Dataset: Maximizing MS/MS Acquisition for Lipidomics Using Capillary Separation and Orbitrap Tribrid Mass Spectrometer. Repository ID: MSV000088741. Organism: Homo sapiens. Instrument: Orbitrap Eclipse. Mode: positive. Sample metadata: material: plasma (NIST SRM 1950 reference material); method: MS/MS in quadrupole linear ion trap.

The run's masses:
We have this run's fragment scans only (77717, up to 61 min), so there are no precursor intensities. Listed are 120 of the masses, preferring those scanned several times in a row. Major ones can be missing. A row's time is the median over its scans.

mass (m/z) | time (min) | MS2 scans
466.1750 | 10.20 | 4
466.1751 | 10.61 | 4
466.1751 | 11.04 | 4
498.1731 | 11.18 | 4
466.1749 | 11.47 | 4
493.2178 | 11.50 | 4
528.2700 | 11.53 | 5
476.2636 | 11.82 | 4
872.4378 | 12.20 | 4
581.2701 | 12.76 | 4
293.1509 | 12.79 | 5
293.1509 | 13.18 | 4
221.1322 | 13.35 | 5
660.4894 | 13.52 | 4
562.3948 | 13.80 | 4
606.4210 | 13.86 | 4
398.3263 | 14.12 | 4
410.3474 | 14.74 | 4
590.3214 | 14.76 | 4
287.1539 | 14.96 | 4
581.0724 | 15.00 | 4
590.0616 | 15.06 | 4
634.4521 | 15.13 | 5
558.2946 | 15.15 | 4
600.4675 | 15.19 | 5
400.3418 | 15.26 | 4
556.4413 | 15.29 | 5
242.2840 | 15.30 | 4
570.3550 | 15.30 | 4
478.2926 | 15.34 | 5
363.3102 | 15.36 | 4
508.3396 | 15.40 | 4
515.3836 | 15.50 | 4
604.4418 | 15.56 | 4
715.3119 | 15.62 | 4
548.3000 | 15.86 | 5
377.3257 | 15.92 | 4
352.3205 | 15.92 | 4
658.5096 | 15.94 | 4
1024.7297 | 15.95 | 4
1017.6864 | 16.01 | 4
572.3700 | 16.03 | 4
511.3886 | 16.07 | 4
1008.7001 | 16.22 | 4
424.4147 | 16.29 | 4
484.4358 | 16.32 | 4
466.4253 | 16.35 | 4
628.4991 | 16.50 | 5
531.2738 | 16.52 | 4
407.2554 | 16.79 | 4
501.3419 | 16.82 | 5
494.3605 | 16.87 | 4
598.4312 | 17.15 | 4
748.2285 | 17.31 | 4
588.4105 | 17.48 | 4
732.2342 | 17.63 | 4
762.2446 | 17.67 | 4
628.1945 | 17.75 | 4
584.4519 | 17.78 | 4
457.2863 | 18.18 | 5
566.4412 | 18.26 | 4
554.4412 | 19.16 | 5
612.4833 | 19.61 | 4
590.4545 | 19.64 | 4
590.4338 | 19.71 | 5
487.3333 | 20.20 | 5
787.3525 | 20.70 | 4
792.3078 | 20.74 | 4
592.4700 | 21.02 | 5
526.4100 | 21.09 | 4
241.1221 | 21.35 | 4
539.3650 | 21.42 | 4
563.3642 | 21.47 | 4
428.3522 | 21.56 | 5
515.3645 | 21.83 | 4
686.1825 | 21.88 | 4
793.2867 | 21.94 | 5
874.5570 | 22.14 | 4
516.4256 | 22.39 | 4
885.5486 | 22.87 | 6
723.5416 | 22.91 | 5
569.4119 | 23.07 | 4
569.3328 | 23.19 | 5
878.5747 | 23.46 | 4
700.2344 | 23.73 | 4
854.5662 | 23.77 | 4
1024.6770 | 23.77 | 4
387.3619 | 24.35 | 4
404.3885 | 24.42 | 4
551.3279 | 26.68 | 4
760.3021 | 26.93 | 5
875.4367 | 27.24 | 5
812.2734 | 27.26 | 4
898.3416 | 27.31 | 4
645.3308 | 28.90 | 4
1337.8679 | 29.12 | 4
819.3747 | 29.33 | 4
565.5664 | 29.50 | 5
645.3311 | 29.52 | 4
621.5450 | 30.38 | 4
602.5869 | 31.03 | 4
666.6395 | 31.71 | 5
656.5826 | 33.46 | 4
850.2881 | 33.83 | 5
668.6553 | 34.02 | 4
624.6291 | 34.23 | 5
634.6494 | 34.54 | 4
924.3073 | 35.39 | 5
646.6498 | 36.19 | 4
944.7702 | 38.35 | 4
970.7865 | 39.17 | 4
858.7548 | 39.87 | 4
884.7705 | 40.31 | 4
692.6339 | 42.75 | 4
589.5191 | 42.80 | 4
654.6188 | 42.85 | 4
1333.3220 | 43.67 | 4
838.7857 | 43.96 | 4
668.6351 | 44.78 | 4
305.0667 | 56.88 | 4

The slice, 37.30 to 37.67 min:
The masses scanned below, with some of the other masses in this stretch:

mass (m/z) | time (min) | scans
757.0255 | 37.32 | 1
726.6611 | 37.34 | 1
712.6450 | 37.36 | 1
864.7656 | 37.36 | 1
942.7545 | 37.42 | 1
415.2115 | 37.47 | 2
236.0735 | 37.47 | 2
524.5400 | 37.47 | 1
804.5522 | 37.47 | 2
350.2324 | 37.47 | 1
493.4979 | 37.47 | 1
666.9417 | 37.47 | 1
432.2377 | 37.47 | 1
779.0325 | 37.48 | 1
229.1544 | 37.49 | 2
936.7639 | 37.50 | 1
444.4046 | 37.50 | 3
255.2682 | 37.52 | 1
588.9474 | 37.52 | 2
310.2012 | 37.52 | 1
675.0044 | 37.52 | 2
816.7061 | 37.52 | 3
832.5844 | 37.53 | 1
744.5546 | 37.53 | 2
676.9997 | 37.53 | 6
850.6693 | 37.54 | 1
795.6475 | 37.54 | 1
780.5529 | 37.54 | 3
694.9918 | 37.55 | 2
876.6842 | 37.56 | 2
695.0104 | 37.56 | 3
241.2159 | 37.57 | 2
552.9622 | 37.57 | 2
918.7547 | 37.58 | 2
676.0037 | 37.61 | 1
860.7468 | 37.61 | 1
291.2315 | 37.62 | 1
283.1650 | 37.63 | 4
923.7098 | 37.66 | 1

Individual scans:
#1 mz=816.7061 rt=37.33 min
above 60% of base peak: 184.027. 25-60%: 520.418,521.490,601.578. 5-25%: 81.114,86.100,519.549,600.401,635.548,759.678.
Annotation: Tentative composition C47H96N2O6P+. What was isolated is the M+1 isotope of that ion.

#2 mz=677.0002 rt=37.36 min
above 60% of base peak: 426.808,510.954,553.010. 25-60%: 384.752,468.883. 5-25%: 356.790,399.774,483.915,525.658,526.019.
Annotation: Reads as inorganic or metal-containing ion.

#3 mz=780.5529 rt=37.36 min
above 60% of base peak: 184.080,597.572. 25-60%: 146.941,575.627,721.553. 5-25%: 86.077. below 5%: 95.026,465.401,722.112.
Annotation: Tentative composition C42H80NNaO8P+. Another ion of the same compound would help confirm this.

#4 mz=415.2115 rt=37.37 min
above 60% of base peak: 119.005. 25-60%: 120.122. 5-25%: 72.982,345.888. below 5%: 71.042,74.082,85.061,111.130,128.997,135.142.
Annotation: Tentative composition C24H31O6+. Another ion of the same compound would help confirm this. Some main peaks are unassigned, so the spectrum may be mixed.

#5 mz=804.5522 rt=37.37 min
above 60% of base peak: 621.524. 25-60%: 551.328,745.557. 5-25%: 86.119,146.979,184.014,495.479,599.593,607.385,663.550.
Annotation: Tentative composition C44H80NNaO8P+. A better scan would help confirm this.

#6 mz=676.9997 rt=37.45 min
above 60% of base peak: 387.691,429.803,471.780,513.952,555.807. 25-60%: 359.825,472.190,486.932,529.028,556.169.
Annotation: Reads as inorganic or metal-containing ion.

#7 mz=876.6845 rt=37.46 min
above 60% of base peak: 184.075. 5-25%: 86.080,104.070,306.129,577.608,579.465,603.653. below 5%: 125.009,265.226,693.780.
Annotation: Probably PC O-44:6, C52H94NO7P, as [M+H]+.
Peaks: 104.070 = C4H10NO2+; 184.075 = C12H10NO+

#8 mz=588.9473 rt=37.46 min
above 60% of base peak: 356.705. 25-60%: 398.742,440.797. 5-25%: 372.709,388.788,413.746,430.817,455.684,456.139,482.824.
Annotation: Reads as inorganic or metal-containing ion.

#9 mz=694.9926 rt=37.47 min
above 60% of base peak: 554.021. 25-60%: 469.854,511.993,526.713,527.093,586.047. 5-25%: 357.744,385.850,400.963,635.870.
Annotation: Reads as inorganic or metal-containing ion.

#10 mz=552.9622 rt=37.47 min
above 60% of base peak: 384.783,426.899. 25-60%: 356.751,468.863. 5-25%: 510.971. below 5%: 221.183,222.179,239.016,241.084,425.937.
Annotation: Reads as inorganic or metal-containing ion.

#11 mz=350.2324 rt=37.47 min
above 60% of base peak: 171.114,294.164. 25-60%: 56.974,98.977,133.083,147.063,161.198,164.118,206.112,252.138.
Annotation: Tentative composition C20H32NO4+. A better scan would help confirm this. Some main peaks are unassigned, so the spectrum may be mixed.

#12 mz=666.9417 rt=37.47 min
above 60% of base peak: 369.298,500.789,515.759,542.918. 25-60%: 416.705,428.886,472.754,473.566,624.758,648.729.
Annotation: Reads as inorganic or metal-containing ion.

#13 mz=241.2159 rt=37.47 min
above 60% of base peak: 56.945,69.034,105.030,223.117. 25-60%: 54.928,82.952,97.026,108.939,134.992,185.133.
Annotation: Tentative composition C15H29O2+. Some main peaks are unassigned, so the spectrum may be mixed.

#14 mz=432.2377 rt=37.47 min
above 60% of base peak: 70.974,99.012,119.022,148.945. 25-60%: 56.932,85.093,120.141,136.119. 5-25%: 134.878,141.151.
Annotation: Tentative composition C24H34NO6+. A better scan would help confirm this. Some main peaks are unassigned, so the spectrum may be mixed.

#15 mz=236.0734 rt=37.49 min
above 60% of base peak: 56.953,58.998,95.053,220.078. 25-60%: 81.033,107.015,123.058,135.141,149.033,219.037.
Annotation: Precursor loses C2H8NO4P to 95.053.

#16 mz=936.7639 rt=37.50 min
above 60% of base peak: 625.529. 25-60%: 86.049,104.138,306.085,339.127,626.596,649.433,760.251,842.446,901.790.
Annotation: Tentative composition C59H102NO7+. Another ion of the same compound would help confirm this. Some main peaks are unassigned, so the spectrum may be mixed.

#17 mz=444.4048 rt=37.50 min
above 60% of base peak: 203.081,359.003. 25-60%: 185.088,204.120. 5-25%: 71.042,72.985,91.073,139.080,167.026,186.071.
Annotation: Ion formula C26H54NO4+; adduct and structure open. A better scan would help confirm this. Some main peaks are unassigned, so the spectrum may be mixed.

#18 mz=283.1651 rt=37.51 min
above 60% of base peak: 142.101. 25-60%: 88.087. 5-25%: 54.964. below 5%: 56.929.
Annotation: Tentative composition C14H23N2O4+. A better scan would help confirm this. Some main peaks are unassigned, so the spectrum may be mixed.

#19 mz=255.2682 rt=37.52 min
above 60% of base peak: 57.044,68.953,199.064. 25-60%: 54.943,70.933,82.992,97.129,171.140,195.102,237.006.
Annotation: Unassigned.

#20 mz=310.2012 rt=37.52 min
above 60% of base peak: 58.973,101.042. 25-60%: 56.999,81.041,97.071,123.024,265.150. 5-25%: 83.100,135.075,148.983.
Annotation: Tentative composition C17H28NO4+. Some main peaks are unassigned, so the spectrum may be mixed.

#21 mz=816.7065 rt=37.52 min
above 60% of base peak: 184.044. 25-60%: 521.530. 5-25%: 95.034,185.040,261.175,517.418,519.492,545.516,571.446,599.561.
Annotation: Tentative composition C51H94NO6+. Some main peaks are unassigned, so the spectrum may be mixed.

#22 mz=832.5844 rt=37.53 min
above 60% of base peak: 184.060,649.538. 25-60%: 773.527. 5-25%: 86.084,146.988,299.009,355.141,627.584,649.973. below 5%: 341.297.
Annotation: Tentative composition C46H84NNaO8P+. A better scan would help confirm this.

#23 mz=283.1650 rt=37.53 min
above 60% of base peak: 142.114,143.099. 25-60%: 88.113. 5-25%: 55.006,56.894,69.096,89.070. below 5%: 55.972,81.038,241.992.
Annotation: Tentative composition C14H23N2O4+. A better scan would help confirm this. Some main peaks are unassigned, so the spectrum may be mixed.

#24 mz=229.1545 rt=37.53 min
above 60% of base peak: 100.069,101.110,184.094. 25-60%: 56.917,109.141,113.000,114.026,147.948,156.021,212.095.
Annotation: Tentative composition C11H21N2O3+. A better scan would help confirm this. Some main peaks are unassigned, so the spectrum may be mixed.

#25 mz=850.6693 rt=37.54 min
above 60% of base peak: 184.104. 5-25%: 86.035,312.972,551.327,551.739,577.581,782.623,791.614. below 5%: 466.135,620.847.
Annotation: Tentative composition C50H93NO7P+. Some main peaks are unassigned, so the spectrum may be mixed.

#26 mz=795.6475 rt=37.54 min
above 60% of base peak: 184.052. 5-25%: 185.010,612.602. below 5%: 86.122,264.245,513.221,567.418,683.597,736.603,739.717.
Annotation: Tentative composition C49H88NaO6+.
Peaks: 184.052 = C12H8O2+•; 683.597 = C45H79O4+

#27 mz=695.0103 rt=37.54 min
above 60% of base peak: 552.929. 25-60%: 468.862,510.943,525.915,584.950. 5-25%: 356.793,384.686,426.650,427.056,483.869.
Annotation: Reads as inorganic or metal-containing ion.

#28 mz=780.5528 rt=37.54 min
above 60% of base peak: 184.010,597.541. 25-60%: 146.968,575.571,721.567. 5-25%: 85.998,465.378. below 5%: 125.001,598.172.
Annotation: Tentative composition C44H79NO8P+. A better scan would help confirm this.

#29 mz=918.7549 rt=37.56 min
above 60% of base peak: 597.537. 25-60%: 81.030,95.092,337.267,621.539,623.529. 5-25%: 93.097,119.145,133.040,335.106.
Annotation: Tentative composition C59H100NO6+.

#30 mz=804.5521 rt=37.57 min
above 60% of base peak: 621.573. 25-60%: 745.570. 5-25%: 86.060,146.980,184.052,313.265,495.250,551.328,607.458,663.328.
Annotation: Tentative composition C44H80NNaO8P+. A better scan would help confirm this.
Peaks: 86.060 = C4H8NO+; 495.250 = C26H40O7P+

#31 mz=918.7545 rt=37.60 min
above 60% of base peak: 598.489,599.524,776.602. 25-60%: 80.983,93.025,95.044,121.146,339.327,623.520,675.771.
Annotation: Tentative composition C59H100NO6+. Some main peaks are unassigned, so the spectrum may be mixed.

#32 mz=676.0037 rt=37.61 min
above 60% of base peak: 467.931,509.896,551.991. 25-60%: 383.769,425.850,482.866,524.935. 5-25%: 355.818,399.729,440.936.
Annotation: Reads as inorganic or metal-containing ion.

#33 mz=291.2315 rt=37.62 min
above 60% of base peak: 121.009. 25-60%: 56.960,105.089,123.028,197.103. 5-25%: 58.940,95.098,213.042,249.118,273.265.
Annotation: Not annotated.

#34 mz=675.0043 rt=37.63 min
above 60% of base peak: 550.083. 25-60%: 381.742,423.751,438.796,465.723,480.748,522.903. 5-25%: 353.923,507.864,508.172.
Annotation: Reads as inorganic or metal-containing ion.

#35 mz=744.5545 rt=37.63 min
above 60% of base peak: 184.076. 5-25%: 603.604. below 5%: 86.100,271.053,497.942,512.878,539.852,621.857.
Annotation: C41H79NO8P+; most likely C41H78NO8P as [M+H]+. No structure assigned. Class: Glycerophospholipids.
Peaks: 184.076 = C12H10NO+

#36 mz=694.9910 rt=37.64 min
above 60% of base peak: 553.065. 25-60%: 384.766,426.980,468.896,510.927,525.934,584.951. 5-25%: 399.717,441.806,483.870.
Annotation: Reads as inorganic or metal-containing ion.

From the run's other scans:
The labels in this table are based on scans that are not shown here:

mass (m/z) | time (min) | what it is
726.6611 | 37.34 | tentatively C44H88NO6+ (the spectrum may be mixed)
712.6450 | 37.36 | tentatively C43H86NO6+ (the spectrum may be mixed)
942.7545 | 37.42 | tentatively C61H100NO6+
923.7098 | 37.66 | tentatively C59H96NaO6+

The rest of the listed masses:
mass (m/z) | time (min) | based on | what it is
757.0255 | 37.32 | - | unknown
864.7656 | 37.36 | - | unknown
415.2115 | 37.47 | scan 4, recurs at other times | tentatively C24H31O6+ (the spectrum may be mixed) (perhaps background, or a peak's tail)
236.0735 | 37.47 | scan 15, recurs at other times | unknown (perhaps background, or a peak's tail)
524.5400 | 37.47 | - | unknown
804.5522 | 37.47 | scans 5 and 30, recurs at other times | tentatively C44H80NNaO8P+ (perhaps background, or a peak's tail)
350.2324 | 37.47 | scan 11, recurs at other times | tentatively C20H32NO4+ (the spectrum may be mixed) (perhaps background, or a peak's tail)
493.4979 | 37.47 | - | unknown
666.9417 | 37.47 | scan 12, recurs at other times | probably an inorganic or metal-containing ion (perhaps background, or a peak's tail)
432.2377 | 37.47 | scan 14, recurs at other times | tentatively C24H34NO6+ (the spectrum may be mixed) (perhaps background, or a peak's tail)
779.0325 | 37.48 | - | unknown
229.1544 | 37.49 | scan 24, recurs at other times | tentatively C11H21N2O3+ (the spectrum may be mixed) (perhaps background, or a peak's tail)
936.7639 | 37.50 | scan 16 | tentatively C59H102NO7+ (the spectrum may be mixed)
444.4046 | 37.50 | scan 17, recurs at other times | probably C26H54NO4+ (the spectrum may be mixed) (perhaps background, or a peak's tail)
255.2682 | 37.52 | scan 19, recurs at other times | unknown (perhaps background, or a peak's tail)
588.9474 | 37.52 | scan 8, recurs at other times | probably an inorganic or metal-containing ion (perhaps background, or a peak's tail)
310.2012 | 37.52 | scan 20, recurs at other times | tentatively C17H28NO4+ (the spectrum may be mixed) (perhaps background, or a peak's tail)
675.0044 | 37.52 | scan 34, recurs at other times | probably an inorganic or metal-containing ion (perhaps background, or a peak's tail)
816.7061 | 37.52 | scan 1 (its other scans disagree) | perhaps an isotope peak of C47H96N2O6P+
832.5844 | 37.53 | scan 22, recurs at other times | tentatively C46H84NNaO8P+ (perhaps background, or a peak's tail)
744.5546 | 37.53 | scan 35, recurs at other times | probably C41H78NO8P [M+H]+ (perhaps background, or a peak's tail)
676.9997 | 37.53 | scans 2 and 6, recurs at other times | probably an inorganic or metal-containing ion (perhaps background, or a peak's tail)
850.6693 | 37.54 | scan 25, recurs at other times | tentatively C50H93NO7P+ (the spectrum may be mixed) (perhaps background, or a peak's tail)
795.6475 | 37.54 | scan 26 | tentatively C49H88NaO6+
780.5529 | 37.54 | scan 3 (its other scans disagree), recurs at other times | tentatively C42H80NNaO8P+ (perhaps background, or a peak's tail)
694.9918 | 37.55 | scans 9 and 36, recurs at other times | probably an inorganic or metal-containing ion (perhaps background, or a peak's tail)
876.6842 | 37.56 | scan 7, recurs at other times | likely PC O-44:6, C52H94NO7P [M+H]+ (perhaps background, or a peak's tail)
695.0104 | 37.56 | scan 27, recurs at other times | probably an inorganic or metal-containing ion (perhaps background, or a peak's tail)
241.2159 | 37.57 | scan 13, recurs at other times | tentatively C15H29O2+ (the spectrum may be mixed) (perhaps background, or a peak's tail)
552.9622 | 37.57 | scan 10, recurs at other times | probably an inorganic or metal-containing ion (perhaps background, or a peak's tail)
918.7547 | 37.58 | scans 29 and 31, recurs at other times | tentatively C59H100NO6+ (perhaps background, or a peak's tail)
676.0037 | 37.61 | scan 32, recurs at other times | probably an inorganic or metal-containing ion (perhaps background, or a peak's tail)
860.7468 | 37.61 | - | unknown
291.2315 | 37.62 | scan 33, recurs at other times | unknown (perhaps background, or a peak's tail)
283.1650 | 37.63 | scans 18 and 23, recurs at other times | tentatively C14H23N2O4+ (the spectrum may be mixed) (perhaps background, or a peak's tail)